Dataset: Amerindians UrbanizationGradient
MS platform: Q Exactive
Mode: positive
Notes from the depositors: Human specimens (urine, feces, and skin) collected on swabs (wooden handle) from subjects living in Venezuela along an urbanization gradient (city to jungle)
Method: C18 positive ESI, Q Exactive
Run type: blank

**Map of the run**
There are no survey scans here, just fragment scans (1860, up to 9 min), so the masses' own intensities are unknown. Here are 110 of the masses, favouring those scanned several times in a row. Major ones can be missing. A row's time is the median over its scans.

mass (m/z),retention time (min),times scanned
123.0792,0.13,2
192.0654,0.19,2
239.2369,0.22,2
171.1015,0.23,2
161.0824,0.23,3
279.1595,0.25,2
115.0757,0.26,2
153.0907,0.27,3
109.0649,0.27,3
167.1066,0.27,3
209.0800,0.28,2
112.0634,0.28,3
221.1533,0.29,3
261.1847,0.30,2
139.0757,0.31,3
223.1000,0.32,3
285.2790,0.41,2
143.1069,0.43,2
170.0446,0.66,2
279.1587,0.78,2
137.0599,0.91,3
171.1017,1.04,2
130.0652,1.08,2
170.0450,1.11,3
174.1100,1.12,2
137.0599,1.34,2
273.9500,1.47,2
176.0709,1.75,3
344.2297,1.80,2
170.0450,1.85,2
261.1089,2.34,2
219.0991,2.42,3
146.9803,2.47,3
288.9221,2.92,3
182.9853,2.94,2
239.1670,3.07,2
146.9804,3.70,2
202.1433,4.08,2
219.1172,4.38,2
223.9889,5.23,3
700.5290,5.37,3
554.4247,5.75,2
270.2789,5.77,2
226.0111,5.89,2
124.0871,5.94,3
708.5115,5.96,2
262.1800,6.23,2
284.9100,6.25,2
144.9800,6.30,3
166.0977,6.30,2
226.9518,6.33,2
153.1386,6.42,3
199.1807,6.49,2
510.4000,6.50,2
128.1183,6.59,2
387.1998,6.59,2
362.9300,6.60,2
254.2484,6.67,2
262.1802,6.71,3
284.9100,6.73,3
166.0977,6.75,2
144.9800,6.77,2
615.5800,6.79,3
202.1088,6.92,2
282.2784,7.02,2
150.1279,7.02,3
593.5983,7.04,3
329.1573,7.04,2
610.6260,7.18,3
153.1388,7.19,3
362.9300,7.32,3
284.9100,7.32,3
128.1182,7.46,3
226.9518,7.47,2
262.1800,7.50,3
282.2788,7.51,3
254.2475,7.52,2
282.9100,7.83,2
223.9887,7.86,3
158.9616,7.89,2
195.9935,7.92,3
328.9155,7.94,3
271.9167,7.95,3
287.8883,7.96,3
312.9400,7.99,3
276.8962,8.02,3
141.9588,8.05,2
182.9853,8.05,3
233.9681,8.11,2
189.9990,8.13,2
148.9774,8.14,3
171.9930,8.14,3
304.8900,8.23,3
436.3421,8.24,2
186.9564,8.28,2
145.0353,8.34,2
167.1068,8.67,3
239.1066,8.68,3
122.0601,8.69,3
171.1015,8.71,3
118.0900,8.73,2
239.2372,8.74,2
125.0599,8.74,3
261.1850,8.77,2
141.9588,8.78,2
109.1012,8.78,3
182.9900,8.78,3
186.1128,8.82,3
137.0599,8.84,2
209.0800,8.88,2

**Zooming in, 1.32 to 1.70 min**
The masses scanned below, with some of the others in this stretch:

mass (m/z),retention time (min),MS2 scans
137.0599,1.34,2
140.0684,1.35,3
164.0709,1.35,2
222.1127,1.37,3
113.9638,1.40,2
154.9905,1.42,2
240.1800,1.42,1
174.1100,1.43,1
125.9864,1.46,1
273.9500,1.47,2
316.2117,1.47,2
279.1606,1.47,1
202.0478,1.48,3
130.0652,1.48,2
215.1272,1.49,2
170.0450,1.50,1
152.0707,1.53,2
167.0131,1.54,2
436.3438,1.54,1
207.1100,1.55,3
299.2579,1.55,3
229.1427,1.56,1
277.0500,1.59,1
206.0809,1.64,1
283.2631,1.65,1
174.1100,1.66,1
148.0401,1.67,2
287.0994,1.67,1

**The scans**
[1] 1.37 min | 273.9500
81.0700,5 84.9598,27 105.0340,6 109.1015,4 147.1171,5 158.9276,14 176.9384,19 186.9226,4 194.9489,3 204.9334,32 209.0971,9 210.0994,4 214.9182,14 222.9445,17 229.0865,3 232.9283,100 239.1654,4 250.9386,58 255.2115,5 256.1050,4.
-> Likely inorganic or metal-containing ion. (p = 0.80)

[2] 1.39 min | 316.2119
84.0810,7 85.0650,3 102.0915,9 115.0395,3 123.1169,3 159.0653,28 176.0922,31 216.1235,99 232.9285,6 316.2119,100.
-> Tentatively COC(=O)CCC(=O)OCCN1C(C)(C)CC(O)CC1(C)C (C16H29NO5, [M+H]+). (p = 0.65).
Possible structures for C16H29NO5 [M+H]+ (probability): COC(=O)CCC(=O)OCCN1C(C)(C)CC(O)CC1(C)C: 0.65; C=C(CC(=O)OC)OOCCN1C(C)(C)CC(O)CC1(C)C: 0.06; COC(=O)CCC(=O)OCCN1C(C)(C)CCC(O)C1(C)C: 0.03; something else: 0.26

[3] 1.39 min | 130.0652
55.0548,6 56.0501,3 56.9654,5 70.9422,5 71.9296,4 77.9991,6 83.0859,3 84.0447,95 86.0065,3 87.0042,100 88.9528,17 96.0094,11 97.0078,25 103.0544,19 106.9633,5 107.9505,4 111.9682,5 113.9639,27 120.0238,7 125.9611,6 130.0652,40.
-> Neutral losses: HCN to 103.0544. Tentative composition C9H8N+. A better scan would help confirm this. Much of the strong signal is not assigned to this ion.

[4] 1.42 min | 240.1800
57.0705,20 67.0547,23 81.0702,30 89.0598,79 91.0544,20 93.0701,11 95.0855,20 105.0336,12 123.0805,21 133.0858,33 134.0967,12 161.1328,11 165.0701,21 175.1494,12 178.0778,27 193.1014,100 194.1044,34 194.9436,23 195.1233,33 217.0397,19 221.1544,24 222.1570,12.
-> Neutral losses: C2H7N to 195.1233. Tentative composition C10H26NO5+. A better scan would help confirm this.

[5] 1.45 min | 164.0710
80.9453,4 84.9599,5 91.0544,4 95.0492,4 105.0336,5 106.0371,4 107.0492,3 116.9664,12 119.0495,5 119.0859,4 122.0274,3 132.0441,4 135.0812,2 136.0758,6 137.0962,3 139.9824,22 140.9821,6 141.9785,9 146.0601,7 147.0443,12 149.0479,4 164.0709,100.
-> Neutral losses: NH3 to 147.0443, H2O to 146.0601, CO to 136.0758, CH3NO to 119.0495. Ion C9H10NO2+, likely [M+H]+ of C9H9NO2; structure open.

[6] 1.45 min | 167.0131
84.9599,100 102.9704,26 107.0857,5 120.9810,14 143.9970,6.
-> Likely inorganic or metal-containing ion. (p = 0.80)

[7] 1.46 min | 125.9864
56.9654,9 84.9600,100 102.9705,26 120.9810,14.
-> Probably not a sample metabolite as such: calcium adduct ion, CaC3H4NO2+. (p = 0.65)

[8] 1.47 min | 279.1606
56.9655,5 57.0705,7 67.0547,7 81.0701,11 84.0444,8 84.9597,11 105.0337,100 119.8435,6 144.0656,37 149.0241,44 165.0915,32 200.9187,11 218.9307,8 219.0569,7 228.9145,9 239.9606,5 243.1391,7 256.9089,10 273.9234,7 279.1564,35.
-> Ion C16H23O4+, likely [M+H]+ of C16H22O4; structure open. A better scan would help confirm this. (p = 0.73).
Possible structures for C16H22O4 [M+H]+ (probability): Dibutyl phthalate, CCCCOC(=O)c1ccccc1C(=O)OCCCC: 0.26; Diisobutyl phthalate, CC(C)COC(=O)c1ccccc1C(=O)OCC(C)C: 0.06; di-sec-butyl phthalate, CCC(C)OC(=O)c1ccccc1C(=O)OC(C)CC: 0.03; something else: 0.65

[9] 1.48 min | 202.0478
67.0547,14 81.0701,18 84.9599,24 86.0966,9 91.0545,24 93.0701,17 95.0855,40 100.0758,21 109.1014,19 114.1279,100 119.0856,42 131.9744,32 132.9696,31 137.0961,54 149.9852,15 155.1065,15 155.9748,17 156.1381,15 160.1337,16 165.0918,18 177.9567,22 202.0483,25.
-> Tentative composition C9H9NNaO3+. Another ion of the same compound would help confirm this. Much of the strong signal is not assigned to this ion.

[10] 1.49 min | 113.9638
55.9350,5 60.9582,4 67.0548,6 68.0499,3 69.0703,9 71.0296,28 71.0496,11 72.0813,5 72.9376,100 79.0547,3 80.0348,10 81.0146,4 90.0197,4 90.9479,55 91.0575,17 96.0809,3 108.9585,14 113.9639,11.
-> Probably not a sample metabolite as such: iron adduct ion, FeC2H4NO+. (p = 0.97)

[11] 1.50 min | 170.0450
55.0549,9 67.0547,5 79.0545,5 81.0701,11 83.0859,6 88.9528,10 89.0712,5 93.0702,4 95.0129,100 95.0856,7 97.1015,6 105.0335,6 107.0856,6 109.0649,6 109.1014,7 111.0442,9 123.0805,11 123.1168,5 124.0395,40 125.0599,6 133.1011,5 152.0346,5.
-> Neutral losses: CH2O2 to 124.0395, C2H5NO2 to 95.0129. Likely N-(2-furoyl)glycine, O=C(O)CNC(=O)c1ccco1 or a close isomer (C7H7NO4, [M+H]+). (p = 0.79).
Possible structures for C7H7NO4 [M+H]+ (probability): N-(2-furoyl)glycine, O=C(O)CNC(=O)c1ccco1: 0.42; something else: 0.58

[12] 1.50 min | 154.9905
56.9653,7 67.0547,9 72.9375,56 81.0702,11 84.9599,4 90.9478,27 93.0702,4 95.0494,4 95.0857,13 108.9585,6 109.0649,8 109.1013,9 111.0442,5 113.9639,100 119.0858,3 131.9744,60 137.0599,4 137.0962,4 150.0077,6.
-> Likely inorganic or metal-containing ion. (p = 0.80)

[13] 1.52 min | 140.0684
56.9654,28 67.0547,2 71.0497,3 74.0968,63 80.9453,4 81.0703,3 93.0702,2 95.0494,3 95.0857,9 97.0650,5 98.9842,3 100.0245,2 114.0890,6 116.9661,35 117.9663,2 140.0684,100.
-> Tentative composition C5H11NNaO2+. The call may need more than this one scan. Much of the strong signal is not assigned to this ion.

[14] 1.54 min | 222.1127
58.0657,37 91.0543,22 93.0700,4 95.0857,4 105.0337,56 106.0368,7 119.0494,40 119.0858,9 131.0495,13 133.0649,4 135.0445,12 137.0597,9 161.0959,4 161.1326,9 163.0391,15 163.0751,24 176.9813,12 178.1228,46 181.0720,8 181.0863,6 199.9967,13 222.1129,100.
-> Neutral losses: CO2 to 178.1228, C3H9N to 163.0391, C3H9NO2 to 131.0495. Ion C12H16NO3+, likely [M]+ of C12H16NO3; structure open. (p = 0.75).
Possible structures for C12H16NO3 [M]+ (probability): C[N+](C)(C)C(C(=O)O)C(=O)c1ccccc1 (in silico): 0.17; something else: 0.83

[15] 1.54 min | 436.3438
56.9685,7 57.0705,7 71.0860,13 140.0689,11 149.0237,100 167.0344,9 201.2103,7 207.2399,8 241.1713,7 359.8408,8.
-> Ion C26H46NO4+, likely [M+NH4]+ of C26H42O4; structure open. (p = 0.90).
Possible structures for C26H42O4 [M+NH4]+ (probability): Dinonyl phthalate, CCCCCCCCCOC(=O)c1ccccc1C(=O)OCCCCCCCCC: 0.11; Octyl decyl phthalate, CCCCCCCCCCOC(=O)c1ccccc1C(=O)OCCCCCCCC: 0.05; 1-O-heptyl 2-O-undecyl benzene-1,2-dicarboxylate, CCCCCCCCCCCOC(=O)c1ccccc1C(=O)OCCCCCCC: 0.04; bis(2-ethylheptyl) benzene-1,2-dicarboxylate, CCCCCC(CC)COC(=O)c1ccccc1C(=O)OCC(CC)CCCCC: 0.03; something else: 0.77

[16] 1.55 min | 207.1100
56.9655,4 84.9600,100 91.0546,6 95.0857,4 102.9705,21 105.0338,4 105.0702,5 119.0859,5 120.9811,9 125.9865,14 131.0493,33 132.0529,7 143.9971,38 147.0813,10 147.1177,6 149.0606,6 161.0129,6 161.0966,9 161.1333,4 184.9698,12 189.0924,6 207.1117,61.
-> Tentative composition C9H16N2NaO2+. Another ion of the same compound would help confirm this. Much of the strong signal is not assigned to this ion.

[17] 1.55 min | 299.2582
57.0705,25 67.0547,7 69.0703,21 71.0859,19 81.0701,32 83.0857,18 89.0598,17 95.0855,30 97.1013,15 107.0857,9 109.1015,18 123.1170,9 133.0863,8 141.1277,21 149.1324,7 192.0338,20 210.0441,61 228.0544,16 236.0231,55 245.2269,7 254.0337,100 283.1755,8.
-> Ion C18H35O3+, likely [M+H]+ of C18H34O3; structure open. Much of the strong signal is not assigned to this ion.

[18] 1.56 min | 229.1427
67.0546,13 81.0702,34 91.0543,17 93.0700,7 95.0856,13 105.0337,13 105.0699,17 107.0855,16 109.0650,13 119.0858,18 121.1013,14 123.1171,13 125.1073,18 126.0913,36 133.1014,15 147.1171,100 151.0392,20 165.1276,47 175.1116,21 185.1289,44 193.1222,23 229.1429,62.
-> Neutral losses: 2 H2O to 193.1222, 3 H2O to 175.1116, CH2O2 + H2O to 165.1276. Tentatively the lipid FA 12:2;O2 (C12H20O4, [M+H]+). (p = 0.53)

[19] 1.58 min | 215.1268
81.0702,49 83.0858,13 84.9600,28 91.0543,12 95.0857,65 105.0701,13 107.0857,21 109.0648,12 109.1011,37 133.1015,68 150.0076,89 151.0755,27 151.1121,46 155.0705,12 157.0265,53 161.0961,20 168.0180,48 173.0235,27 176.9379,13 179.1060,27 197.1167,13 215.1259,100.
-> Neutral losses: H2O to 197.1167, 2 H2O to 179.1060, 3 H2O to 161.0961. Fragments with one fitting formula: 151.1121 C10H15O+, 109.1011 C8H13+, 107.0857 C8H11+, 95.0857 C7H11+, 81.0702 C6H9+. No confident formula. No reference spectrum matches.

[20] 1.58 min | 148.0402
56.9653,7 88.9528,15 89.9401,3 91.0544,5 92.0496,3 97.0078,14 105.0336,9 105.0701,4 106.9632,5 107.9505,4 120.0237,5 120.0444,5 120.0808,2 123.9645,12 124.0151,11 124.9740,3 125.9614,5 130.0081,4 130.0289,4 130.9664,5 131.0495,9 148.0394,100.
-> Neutral losses: H2O to 130.0289, CO to 120.0444, HNCO to 105.0336. Tentative composition C8H6NO2+. The call may need more than this one scan.

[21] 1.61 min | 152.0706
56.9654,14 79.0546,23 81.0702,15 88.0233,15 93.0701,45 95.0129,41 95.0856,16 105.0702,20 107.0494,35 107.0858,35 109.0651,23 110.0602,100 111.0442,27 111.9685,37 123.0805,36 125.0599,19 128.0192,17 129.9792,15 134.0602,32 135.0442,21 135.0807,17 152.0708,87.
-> Neutral losses: H2O to 134.0602, C2H2O to 110.0602, HNCO to 109.0651, CH3NO to 107.0494. Ion C8H10NO2+, likely [M+H]+ of C8H9NO2; structure open. (p = 0.74).
Possible structures for C8H9NO2 [M+H]+ (probability): Acetaminophen, CC(=O)Nc1ccc(O)cc1: 0.19; 1,2,3,6-Tetrahydrophthalimide, O=C1NC(=O)C2CC=CCC12: 0.11; 2-Acetamidophenol, CC(=O)Nc1ccccc1O: 0.05; something else: 0.65

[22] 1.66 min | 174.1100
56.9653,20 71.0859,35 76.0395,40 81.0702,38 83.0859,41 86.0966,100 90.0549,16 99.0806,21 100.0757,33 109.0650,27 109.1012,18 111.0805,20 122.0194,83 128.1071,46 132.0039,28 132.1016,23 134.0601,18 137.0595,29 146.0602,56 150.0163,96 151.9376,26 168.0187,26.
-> Fragments with one fitting formula: 100.0757 C5H10NO+. No confident formula. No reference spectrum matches.

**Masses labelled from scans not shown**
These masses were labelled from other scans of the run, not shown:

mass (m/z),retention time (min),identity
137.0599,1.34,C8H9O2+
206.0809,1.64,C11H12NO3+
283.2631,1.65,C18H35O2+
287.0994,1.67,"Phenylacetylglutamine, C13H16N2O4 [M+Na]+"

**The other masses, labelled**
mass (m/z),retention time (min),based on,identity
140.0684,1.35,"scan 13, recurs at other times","tentatively C5H11NNaO2+ (the spectrum may be mixed) (perhaps background, or a peak's tail)"
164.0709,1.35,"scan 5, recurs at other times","probably C9H9NO2 [M+H]+ (perhaps background, or a peak's tail)"
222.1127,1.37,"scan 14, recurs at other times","probably C12H16NO3 [M]+ (perhaps background, or a peak's tail)"
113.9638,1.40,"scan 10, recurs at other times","probably an iron adduct ion (perhaps background, or a peak's tail)"
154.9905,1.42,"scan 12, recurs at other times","probably an inorganic or metal-containing ion (perhaps background, or a peak's tail)"
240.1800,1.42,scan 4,tentatively C10H26NO5+
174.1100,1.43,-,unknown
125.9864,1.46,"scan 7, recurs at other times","probably a calcium adduct ion (perhaps background, or a peak's tail)"
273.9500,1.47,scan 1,probably an inorganic or metal-containing ion
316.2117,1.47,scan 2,"tentatively COC(=O)CCC(=O)OCCN1C(C)(C)CC(O)CC1(C)C, C16H29NO5 [M+H]+, usually a lab contaminant"
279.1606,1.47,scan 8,probably C16H22O4 [M+H]+
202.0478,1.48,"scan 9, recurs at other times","tentatively C9H9NNaO3+ (the spectrum may be mixed) (perhaps background, or a peak's tail)"
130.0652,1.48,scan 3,tentatively C9H8N+ (the spectrum may be mixed)
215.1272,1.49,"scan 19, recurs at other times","unknown (perhaps background, or a peak's tail)"
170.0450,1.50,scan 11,"likely N-(2-furoyl)glycine or an isomer, C7H7NO4 [M+H]+"
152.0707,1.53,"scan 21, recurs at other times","probably C8H9NO2 [M+H]+ (perhaps background, or a peak's tail)"
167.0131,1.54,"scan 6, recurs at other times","probably an inorganic or metal-containing ion (perhaps background, or a peak's tail)"
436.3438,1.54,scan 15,probably C26H42O4 [M+NH4]+
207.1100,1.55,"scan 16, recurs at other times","tentatively C9H16N2NaO2+ (the spectrum may be mixed) (perhaps background, or a peak's tail)"
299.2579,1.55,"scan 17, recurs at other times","probably C18H34O3 [M+H]+ (the spectrum may be mixed) (perhaps background, or a peak's tail)"
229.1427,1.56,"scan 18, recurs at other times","tentatively FA 12:2;O2, C12H20O4 [M+H]+ (perhaps background, or a peak's tail)"
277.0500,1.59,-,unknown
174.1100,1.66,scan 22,unknown
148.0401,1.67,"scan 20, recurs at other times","tentatively C8H6NO2+ (perhaps background, or a peak's tail)"